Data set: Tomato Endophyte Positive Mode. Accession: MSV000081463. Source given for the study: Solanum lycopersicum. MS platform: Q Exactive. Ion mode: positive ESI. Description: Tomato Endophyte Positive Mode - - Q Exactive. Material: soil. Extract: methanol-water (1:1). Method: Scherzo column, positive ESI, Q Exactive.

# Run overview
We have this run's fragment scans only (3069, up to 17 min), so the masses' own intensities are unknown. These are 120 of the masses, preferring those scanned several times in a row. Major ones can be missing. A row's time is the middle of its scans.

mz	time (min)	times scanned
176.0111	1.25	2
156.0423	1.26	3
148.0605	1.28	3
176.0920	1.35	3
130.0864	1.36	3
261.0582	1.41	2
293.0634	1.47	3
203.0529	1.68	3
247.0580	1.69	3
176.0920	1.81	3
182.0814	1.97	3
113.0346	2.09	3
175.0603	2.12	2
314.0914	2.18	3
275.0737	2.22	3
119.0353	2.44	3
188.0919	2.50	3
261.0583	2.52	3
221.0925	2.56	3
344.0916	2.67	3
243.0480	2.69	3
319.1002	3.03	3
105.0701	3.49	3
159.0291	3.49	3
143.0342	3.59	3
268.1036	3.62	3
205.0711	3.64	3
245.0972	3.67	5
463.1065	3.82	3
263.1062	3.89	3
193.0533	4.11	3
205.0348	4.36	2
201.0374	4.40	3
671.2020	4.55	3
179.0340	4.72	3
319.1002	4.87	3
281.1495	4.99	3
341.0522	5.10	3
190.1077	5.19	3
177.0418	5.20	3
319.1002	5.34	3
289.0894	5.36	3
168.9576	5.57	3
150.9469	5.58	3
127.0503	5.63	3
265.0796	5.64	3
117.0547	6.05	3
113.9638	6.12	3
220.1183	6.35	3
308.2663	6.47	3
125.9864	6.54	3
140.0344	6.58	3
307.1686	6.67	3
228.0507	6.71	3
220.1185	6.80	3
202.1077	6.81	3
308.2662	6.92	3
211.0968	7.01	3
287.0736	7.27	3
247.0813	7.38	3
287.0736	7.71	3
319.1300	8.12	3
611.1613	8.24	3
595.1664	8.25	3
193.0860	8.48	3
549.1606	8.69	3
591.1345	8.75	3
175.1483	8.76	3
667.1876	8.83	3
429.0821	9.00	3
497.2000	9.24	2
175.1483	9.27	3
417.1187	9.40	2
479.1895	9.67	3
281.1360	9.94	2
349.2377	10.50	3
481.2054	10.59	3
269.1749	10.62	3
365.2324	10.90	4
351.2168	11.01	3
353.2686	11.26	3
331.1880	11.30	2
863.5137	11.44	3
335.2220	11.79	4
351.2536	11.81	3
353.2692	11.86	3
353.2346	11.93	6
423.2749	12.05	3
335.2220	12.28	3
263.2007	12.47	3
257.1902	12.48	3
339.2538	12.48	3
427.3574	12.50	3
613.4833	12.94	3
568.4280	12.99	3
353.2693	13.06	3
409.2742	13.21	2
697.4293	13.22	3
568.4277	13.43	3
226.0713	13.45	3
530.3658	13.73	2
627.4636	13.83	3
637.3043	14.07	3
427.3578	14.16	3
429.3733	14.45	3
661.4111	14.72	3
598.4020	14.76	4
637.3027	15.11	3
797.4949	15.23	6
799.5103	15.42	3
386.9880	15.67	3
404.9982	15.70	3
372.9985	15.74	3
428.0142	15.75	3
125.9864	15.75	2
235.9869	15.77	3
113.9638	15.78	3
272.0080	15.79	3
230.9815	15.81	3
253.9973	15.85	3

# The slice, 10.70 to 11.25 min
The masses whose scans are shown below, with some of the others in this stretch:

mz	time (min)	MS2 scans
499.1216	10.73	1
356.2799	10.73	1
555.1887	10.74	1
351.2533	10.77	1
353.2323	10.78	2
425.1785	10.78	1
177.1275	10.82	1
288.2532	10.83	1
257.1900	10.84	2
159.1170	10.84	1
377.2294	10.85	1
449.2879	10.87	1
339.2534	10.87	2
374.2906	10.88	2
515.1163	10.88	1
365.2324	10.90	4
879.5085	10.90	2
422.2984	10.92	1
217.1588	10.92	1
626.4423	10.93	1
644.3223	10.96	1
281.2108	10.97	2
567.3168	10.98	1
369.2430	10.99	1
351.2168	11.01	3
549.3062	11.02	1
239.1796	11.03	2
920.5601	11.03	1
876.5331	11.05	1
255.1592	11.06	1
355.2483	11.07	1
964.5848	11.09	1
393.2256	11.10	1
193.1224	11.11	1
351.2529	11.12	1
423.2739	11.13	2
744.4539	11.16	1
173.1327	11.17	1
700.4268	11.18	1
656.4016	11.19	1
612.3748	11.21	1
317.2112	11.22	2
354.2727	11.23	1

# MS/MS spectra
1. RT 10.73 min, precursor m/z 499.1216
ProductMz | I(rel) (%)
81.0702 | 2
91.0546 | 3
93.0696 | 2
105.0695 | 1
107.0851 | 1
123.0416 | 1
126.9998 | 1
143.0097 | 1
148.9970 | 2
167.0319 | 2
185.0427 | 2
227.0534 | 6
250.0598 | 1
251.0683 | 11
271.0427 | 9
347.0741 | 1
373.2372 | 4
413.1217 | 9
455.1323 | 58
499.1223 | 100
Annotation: Ion C23H24NaO11+, likely [M+Na]+ of C23H24O11; structure open.
Structure candidates for C23H24O11 [M+Na]+, most likely first:
20% O=C(O)CC(=O)OCC1OC(Oc2ccccc2COC(=O)c2ccccc2)C(O)C(O)C1O (in silico)
80% not listed
Peak assignments:
91.0546 = C7H7+
167.0319 = C6H8NaO4+
227.0534 = C8H12NaO6+
251.0683 = C14H12NaO3+
271.0427 = C9H12NaO8+
413.1217 = C20H22NaO8+ (C3H2O3 lost)
455.1323 = C22H24NaO9+ (CO2 lost)
499.1223 = precursor

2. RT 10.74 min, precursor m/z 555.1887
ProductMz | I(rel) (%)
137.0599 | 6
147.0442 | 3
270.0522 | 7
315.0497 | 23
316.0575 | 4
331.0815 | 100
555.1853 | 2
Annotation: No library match. Tentative formulas, best first: C29H31O11+, score 0.30.

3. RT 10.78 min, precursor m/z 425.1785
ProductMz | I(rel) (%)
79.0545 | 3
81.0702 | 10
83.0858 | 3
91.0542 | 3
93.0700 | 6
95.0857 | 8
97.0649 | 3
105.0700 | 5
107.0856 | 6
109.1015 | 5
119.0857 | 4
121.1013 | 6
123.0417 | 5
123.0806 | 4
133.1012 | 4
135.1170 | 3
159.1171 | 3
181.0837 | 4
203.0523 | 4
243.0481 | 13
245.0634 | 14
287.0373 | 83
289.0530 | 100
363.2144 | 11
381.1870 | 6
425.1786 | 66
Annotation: Ion C19H30NaO9+, likely [M+Na]+ of C19H30O9; structure open.
Structure candidates for C19H30O9 [M+Na]+, most likely first:
49% C=CC(C)(CCC=C(C)C)OC1OC(COC(=O)CC(=O)O)C(O)C(O)C1O
18% CC(C)=CCCC(C)=CCOC1OC(COC(=O)CC(=O)O)C(O)C(O)C1O
33% not listed
Peak assignments:
81.0702 = C6H9+
93.0700 = C7H9+
95.0857 = C7H11+
105.0700 = C8H9+
107.0856 = C8H11+
109.1015 = C8H13+
119.0857 = C9H11+
121.1013 = C9H13+
123.0417 = C5H8NaO2+
133.1012 = C10H13+
243.0481 = C8H12NaO7+ (C11H18O2 lost)
245.0634 = C8H14NaO7+ (C11H16O2 lost)
287.0373 = C9H12NaO9+ (C10H18 lost)
289.0530 = C9H14NaO9+ (C10H16 lost)
425.1786 = precursor

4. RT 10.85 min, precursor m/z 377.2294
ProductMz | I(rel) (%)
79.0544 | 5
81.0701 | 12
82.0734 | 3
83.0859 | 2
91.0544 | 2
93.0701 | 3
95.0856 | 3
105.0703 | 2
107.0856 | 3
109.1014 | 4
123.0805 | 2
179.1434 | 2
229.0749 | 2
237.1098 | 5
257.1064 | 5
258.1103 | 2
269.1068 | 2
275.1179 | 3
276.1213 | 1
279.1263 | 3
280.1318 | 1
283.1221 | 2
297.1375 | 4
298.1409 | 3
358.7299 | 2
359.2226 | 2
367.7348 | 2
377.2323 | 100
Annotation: Ion C20H34NaO5+, likely [M+Na]+ of C20H34O5; structure open.
Peak assignments:
79.0544 = C6H7+
81.0701 = C6H9+
83.0859 = C6H11+
91.0544 = C7H7+
93.0701 = C7H9+
95.0856 = C7H11+
105.0703 = C8H9+
107.0856 = C8H11+
109.1014 = C8H13+
123.0805 = C8H11O+
179.1434 = C12H19O+ (C8H15NaO4 lost)
237.1098 = C11H18NaO4+ (C9H16O lost)
377.2323 = precursor

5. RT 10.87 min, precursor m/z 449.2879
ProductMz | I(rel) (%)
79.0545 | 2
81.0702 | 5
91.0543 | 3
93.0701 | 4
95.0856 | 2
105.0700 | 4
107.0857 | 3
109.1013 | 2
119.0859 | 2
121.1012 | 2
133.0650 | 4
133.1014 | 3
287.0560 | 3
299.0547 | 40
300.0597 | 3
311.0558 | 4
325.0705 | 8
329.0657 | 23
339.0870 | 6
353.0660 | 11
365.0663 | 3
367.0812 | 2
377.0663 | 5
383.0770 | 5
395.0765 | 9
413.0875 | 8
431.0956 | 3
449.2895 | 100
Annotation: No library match. No formula scored well. Fragments with one fitting formula: 133.1014 C10H13+, 121.1012 C9H13+, 119.0859 C9H11+, 109.1013 C8H13+, 107.0857 C8H11+, 105.0700 C8H9+, 95.0856 C7H11+, 93.0701 C7H9+, 91.0543 C7H7+, 81.0702 C6H9+, 79.0545 C6H7+.

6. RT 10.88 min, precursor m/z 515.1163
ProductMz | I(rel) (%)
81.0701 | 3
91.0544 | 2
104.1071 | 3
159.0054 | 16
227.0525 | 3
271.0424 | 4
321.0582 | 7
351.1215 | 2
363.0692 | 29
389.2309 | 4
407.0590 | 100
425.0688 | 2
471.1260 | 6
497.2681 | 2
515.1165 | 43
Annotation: Ion C23H24NaO12+, likely [M+Na]+ of C23H24O12; structure open.
Peak assignments:
159.0054 = C7H4NaO3+
271.0424 = C9H12NaO8+
321.0582 = C13H14NaO8+ (C10H10O4 lost)
363.0692 = C15H16NaO9+ (C8H8O3 lost)
407.0590 = C16H16NaO11+ (C7H8O lost)
471.1260 = C22H24NaO10+ (CO2 lost)
515.1165 = precursor

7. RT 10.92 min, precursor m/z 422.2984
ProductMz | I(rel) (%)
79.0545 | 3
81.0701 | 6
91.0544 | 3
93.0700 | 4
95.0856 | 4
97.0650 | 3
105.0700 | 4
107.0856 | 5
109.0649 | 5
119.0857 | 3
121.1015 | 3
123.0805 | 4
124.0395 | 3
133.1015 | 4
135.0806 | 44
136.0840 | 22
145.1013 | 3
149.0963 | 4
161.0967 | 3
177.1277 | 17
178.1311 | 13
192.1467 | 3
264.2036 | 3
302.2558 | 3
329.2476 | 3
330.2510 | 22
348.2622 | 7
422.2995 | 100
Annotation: Tentative composition C25H41O5+. The selected precursor is its M+1 isotope peak.

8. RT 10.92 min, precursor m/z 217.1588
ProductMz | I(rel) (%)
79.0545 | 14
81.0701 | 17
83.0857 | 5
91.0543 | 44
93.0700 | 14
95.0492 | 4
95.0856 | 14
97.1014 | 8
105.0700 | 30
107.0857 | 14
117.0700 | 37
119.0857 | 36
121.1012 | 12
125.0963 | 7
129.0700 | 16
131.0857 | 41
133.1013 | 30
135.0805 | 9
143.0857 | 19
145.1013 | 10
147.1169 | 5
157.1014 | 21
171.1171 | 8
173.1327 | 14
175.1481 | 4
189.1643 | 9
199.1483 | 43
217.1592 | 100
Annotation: The ion is C15H21O+.
Peak assignments:
79.0545 = C6H7+ (C9H14O lost)
81.0701 = C6H9+ (C9H12O lost)
83.0857 = C6H11+ (C9H10O lost)
91.0543 = C7H7+ (C8H14O lost)
93.0700 = C7H9+ (C8H12O lost)
95.0492 = C6H7O+ (C9H14 lost)
95.0856 = C7H11+ (C8H10O lost)
97.1014 = C7H13+ (C8H8O lost)
105.0700 = C8H9+ (C7H12O lost)
107.0857 = C8H11+ (C7H10O lost)
117.0700 = C9H9+ (C6H12O lost)
119.0857 = C9H11+ (C6H10O lost)
121.1012 = C9H13+ (C6H8O lost)
125.0963 = C8H13O+ (C7H8 lost)
129.0700 = C10H9+ (C5H12O lost)
131.0857 = C10H11+ (C5H10O lost)
133.1013 = C10H13+ (C5H8O lost)
135.0805 = C9H11O+ (C6H10 lost)
143.0857 = C11H11+ (C4H10O lost)
145.1013 = C11H13+ (C4H8O lost)
147.1169 = C11H15+ (C4H6O lost)
157.1014 = C12H13+ (C3H8O lost)
171.1171 = C13H15+ (C2H6O lost)
173.1327 = C13H17+ (C2H4O lost)
175.1481 = C13H19+ (C2H2O lost)
189.1643 = C14H21+ (CO lost)
199.1483 = C15H19+ (H2O lost)
217.1592 = precursor

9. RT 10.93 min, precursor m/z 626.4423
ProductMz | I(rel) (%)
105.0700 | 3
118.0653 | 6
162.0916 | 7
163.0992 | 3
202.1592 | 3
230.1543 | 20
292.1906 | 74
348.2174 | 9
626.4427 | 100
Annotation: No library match. Tentative formulas, best first: C38H60NO6+, score 0.84. Under C38H60NO6+: peaks explained: 348.2174 C20H30NO4+, 292.1906 C17H26NO3+, 230.1543 C15H20NO+, 162.0916 C10H12NO+, 105.0700 C8H9+.

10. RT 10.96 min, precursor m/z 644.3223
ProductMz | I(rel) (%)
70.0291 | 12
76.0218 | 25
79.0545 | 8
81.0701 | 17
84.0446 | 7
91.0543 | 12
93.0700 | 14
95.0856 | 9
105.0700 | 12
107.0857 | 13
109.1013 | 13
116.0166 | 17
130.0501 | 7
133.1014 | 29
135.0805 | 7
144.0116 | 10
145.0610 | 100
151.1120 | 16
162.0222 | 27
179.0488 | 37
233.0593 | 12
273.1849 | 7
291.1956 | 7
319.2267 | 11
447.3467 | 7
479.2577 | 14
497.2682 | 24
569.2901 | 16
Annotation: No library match. Tentative formulas, best first: C30H50N3O10S+, score 0.17. Losses from the precursor: C2H5NO2 to 569.2901. Fragments with one fitting formula: 151.1120 C10H15O+, 145.0610 C5H9N2O3+, 135.0805 C9H11O+, 133.1014 C10H13+, 130.0501 C5H8NO3+, 109.1013 C8H13+, 107.0857 C8H11+, 105.0700 C8H9+, 95.0856 C7H11+, 93.0700 C7H9+, 91.0543 C7H7+, 84.0446 C4H6NO+, 81.0701 C6H9+, 79.0545 C6H7+, 70.0291 C3H4NO+.

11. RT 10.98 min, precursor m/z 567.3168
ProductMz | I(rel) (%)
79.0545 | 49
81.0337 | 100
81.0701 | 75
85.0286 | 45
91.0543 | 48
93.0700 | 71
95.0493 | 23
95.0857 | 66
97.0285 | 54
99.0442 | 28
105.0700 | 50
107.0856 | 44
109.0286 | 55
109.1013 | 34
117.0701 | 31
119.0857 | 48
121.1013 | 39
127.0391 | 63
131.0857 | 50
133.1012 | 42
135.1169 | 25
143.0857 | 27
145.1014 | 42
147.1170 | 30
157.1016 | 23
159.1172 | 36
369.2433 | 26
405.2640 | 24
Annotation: The ion is C30H47O10+.
Peak assignments:
79.0545 = C6H7+
81.0337 = C5H5O+
81.0701 = C6H9+
85.0286 = C4H5O2+
91.0543 = C7H7+
93.0700 = C7H9+
95.0493 = C6H7O+
95.0857 = C7H11+
97.0285 = C5H5O2+
99.0442 = C5H7O2+
105.0700 = C8H9+
107.0856 = C8H11+
109.0286 = C6H5O2+
109.1013 = C8H13+
117.0701 = C9H9+
119.0857 = C9H11+
121.1013 = C9H13+
127.0391 = C6H7O3+
131.0857 = C10H11+
133.1012 = C10H13+
135.1169 = C10H15+
143.0857 = C11H11+
145.1014 = C11H13+
147.1170 = C11H15+
157.1016 = C12H13+
159.1172 = C12H15+
369.2433 = C24H33O3+ (C6H14O7 lost)
405.2640 = C24H37O5+ (C6H10O5 lost)

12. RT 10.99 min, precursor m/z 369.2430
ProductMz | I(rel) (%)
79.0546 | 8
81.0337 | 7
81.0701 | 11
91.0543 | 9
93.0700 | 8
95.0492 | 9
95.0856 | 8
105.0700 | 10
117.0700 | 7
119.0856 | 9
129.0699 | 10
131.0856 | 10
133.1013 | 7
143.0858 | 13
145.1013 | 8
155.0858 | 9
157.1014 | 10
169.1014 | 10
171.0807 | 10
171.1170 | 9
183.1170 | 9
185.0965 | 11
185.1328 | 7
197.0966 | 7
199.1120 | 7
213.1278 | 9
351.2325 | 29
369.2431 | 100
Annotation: The ion is C24H33O3+.
Peak assignments:
79.0546 = C6H7+
81.0337 = C5H5O+
81.0701 = C6H9+
91.0543 = C7H7+
93.0700 = C7H9+
95.0492 = C6H7O+
95.0856 = C7H11+
105.0700 = C8H9+
117.0700 = C9H9+
119.0856 = C9H11+
129.0699 = C10H9+
131.0856 = C10H11+
133.1013 = C10H13+
143.0858 = C11H11+
145.1013 = C11H13+
155.0858 = C12H11+
157.1014 = C12H13+
169.1014 = C13H13+
171.0807 = C12H11O+ (C12H22O2 lost)
171.1170 = C13H15+ (C11H18O3 lost)
183.1170 = C14H15+ (C10H18O3 lost)
185.0965 = C13H13O+ (C11H20O2 lost)
185.1328 = C14H17+ (C10H16O3 lost)
197.0966 = C14H13O+ (C10H20O2 lost)
199.1120 = C14H15O+ (C10H18O2 lost)
213.1278 = C15H17O+ (C9H16O2 lost)
351.2325 = C24H31O2+ (H2O lost)
369.2431 = precursor

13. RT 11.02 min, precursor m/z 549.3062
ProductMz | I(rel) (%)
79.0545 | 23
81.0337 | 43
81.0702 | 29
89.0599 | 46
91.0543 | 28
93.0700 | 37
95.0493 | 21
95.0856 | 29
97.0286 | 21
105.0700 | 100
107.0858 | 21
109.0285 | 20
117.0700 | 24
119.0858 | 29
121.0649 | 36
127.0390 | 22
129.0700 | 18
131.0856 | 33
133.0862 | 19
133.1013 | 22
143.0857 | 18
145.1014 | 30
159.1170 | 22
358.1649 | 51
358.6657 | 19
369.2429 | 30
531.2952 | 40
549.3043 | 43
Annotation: The ion is C30H45O9+.
Peak assignments:
79.0545 = C6H7+
81.0337 = C5H5O+
81.0702 = C6H9+
89.0599 = C4H9O2+
91.0543 = C7H7+
93.0700 = C7H9+
95.0493 = C6H7O+
95.0856 = C7H11+
97.0286 = C5H5O2+
105.0700 = C8H9+
107.0858 = C8H11+
109.0285 = C6H5O2+
117.0700 = C9H9+
119.0858 = C9H11+
121.0649 = C8H9O+
127.0390 = C6H7O3+
129.0700 = C10H9+
131.0856 = C10H11+
133.0862 = C6H13O3+
133.1013 = C10H13+
143.0857 = C11H11+
145.1014 = C11H13+
159.1170 = C12H15+
369.2429 = C24H33O3+ (C6H12O6 lost)
531.2952 = C30H43O8+ (H2O lost)
549.3043 = precursor

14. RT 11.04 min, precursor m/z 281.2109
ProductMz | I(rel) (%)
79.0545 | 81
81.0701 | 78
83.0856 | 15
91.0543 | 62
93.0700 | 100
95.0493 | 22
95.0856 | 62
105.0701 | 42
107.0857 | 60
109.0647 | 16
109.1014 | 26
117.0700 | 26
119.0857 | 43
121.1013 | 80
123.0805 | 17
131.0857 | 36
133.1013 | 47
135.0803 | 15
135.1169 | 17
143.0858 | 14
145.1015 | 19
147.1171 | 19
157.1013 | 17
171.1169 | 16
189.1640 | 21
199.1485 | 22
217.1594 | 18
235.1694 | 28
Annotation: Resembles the [M+H]+ spectrum of ilicic acid (C=C(C(=O)O)C1CCC2(C)CCCC(C)(O)C2C1, m/z 253.1798); the precursor differs by +C2H4. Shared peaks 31, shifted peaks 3. That gives C17H28O3 ([M+H]+). The link is tentative.
Peak assignments:
79.0545 = C6H7+
81.0701 = C6H9+
91.0543 = C7H7+ (C10H22O3 lost)
93.0700 = C7H9+ (C10H20O3 lost)
95.0856 = C7H11+ (C10H18O3 lost)
105.0701 = C8H9+ (C9H20O3 lost)
107.0857 = C8H11+ (C9H18O3 lost)
109.0647 = C7H9O+ (C10H20O2 lost)
109.1014 = C8H13+ (C9H16O3 lost)
117.0700 = C9H9+
119.0857 = C9H11+ (C8H18O3 lost)
121.1013 = C9H13+ (C8H16O3 lost)
123.0805 = C8H11O+ (C9H18O2 lost)
131.0857 = C10H11+
133.1013 = C10H13+ (C7H16O3 lost)
135.0803 = C9H11O+ (C8H18O2 lost)
135.1169 = C10H15+ (C7H14O3 lost)
143.0858 = C11H11+
145.1015 = C11H13+
147.1171 = C11H15+ (C6H14O3 lost)
189.1640 = C14H21+ (C3H8O3 lost)
199.1485 = C15H19+
217.1594 = C15H21O+
235.1694 = C15H23O2+ (C2H6O lost)

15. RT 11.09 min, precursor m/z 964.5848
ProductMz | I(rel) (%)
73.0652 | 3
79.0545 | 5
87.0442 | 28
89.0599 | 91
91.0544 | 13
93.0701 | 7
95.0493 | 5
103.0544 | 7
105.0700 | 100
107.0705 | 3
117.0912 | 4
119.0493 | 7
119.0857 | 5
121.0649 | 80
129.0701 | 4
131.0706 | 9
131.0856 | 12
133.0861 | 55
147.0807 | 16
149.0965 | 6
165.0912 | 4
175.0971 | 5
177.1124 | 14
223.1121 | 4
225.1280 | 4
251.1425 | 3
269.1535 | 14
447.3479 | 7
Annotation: Tentative composition C48H86NO18+.
Peak assignments:
79.0545 = C6H7+
87.0442 = C4H7O2+
89.0599 = C4H9O2+
91.0544 = C7H7+
93.0701 = C7H9+
95.0493 = C6H7O+
103.0544 = C8H7+
105.0700 = C8H9+
119.0493 = C8H7O+
119.0857 = C9H11+
121.0649 = C8H9O+
131.0706 = C6H11O3+
131.0856 = C10H11+
133.0861 = C6H13O3+
147.0807 = C10H11O+
149.0965 = C10H13O+
175.0971 = C8H15O4+
177.1124 = C8H17O4+
225.1280 = C16H17O+
269.1535 = C18H21O2+
447.3479 = C28H47O4+

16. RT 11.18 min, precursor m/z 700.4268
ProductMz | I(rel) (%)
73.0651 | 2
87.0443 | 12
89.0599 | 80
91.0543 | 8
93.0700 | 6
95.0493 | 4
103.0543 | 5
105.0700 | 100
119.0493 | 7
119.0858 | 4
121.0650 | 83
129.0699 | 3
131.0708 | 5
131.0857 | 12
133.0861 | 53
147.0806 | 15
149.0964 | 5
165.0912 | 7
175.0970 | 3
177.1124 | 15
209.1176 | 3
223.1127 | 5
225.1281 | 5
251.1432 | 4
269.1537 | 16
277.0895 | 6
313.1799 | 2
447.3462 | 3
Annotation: Ion C36H62NO12+, likely [M+NH4]+ of C36H58O12; structure open.
Peak assignments:
87.0443 = C4H7O2+
89.0599 = C4H9O2+
91.0543 = C7H7+
93.0700 = C7H9+
103.0543 = C8H7+
105.0700 = C8H9+
119.0493 = C8H7O+
119.0858 = C9H11+
121.0650 = C8H9O+
131.0708 = C6H11O3+
131.0857 = C10H11+
133.0861 = C6H13O3+
147.0806 = C10H11O+
149.0964 = C10H13O+
165.0912 = C10H13O2+
177.1124 = C8H17O4+
223.1127 = C16H15O+
225.1281 = C16H17O+
269.1537 = C18H21O2+

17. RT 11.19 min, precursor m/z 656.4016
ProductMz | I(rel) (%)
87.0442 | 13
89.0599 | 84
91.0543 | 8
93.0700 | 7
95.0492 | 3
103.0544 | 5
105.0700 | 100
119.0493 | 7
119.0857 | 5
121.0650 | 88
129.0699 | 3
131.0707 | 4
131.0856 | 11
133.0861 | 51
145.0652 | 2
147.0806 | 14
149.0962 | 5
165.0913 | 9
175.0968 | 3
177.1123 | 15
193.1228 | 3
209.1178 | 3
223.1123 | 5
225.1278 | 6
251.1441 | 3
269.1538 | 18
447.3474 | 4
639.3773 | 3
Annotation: Ion C34H58NO11+, likely [M+NH4]+ of C34H54O11; structure open.
Structure candidates for C34H54O11 [M+NH4]+, most likely first:
8% CC(c1ccccc1)c1ccc(OCCOCCOCCOCCOCCOCCOCCOCCOCCOCCO)cc1 (in silico)
3% CC(c1ccccc1)c1ccccc1OCCOCCOCCOCCOCCOCCOCCOCCOCCOCCO (in silico)
89% not listed
Peak assignments:
87.0442 = C4H7O2+
89.0599 = C4H9O2+
91.0543 = C7H7+
93.0700 = C7H9+
103.0544 = C8H7+
105.0700 = C8H9+
119.0493 = C8H7O+
119.0857 = C9H11+
121.0650 = C8H9O+
131.0707 = C6H11O3+
131.0856 = C10H11+
133.0861 = C6H13O3+
147.0806 = C10H11O+
149.0962 = C10H13O+
165.0913 = C10H13O2+
177.1123 = C8H17O4+
223.1123 = C16H15O+
225.1278 = C16H17O+
269.1538 = C18H21O2+

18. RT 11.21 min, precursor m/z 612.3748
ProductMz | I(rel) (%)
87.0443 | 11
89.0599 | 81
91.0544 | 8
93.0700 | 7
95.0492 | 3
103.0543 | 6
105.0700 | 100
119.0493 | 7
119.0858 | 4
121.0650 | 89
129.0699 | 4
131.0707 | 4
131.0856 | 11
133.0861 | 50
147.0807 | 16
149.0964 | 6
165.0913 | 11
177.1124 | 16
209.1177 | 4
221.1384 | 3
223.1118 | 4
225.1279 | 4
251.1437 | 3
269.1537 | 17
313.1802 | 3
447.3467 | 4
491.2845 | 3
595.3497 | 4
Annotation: Ion C32H54NO10+, likely [M+NH4]+ of C32H50O10; structure open.
Structure candidates for C32H50O10 [M+NH4]+, most likely first:
9% CC(c1ccccc1)c1ccc(OCCOCCOCCOCCOCCOCCOCCOCCOCCO)cc1 (in silico)
3% OCCOCCOCCOCCOCCOCCOCCOCCOCCOc1ccccc1CCc1ccccc1 (in silico)
88% not listed
Peak assignments:
87.0443 = C4H7O2+
89.0599 = C4H9O2+
91.0544 = C7H7+
93.0700 = C7H9+
103.0543 = C8H7+
105.0700 = C8H9+
119.0493 = C8H7O+
119.0858 = C9H11+
121.0650 = C8H9O+
131.0856 = C10H11+
133.0861 = C6H13O3+
147.0807 = C10H11O+
149.0964 = C10H13O+
165.0913 = C10H13O2+
177.1124 = C8H17O4+
209.1177 = C12H17O3+
225.1279 = C16H17O+
269.1537 = C18H21O2+
447.3467 = C28H47O4+ (C4H7NO6 lost)

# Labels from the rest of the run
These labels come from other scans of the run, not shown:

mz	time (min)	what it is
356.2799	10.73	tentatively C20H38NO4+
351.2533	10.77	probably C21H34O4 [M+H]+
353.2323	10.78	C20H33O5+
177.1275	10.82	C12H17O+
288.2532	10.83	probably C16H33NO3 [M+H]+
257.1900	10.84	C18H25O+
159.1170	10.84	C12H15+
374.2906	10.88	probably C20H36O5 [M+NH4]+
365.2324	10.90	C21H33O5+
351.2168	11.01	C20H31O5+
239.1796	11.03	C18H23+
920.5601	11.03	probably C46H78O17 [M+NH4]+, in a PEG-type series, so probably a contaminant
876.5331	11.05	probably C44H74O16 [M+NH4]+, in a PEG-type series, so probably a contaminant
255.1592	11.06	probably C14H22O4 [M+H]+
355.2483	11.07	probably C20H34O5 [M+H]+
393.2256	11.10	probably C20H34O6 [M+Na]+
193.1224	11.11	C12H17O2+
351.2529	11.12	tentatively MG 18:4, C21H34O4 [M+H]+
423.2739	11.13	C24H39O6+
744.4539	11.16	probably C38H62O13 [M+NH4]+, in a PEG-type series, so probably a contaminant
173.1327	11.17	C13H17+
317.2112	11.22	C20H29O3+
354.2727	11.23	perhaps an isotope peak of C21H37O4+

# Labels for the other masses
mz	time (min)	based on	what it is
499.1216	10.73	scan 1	probably C23H24O11 [M+Na]+
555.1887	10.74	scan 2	unknown
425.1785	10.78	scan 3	probably C19H30O9 [M+Na]+
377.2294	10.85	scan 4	probably C20H34O5 [M+Na]+
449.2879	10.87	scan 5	unknown
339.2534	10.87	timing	probably [M+H-H2O]+ of the molecule that gives 374.2906 (C20H36O5)
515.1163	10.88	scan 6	probably C23H24O12 [M+Na]+
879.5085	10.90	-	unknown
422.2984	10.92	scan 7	perhaps an isotope peak of C25H41O5+
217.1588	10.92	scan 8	C15H21O+
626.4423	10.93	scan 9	unknown
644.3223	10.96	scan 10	unknown
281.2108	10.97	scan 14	probably C17H28O3 [M+H]+
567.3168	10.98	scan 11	C30H47O10+
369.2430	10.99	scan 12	C24H33O3+
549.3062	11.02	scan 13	C30H45O9+
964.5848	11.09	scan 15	tentatively C48H86NO18+, in a PEG-type series, so probably a contaminant
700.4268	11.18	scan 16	probably C36H58O12 [M+NH4]+, in a PEG-type series, so probably a contaminant
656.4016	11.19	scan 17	probably C34H54O11 [M+NH4]+, in a PEG-type series, so probably a contaminant
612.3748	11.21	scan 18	probably C32H50O10 [M+NH4]+, in a PEG-type series, so probably a contaminant

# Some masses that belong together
- At 10.88 min, 2 masses probably come from one molecule, C20H36O5: 374.2906 [M+NH4]+ and 339.2534 [M+H-H2O]+.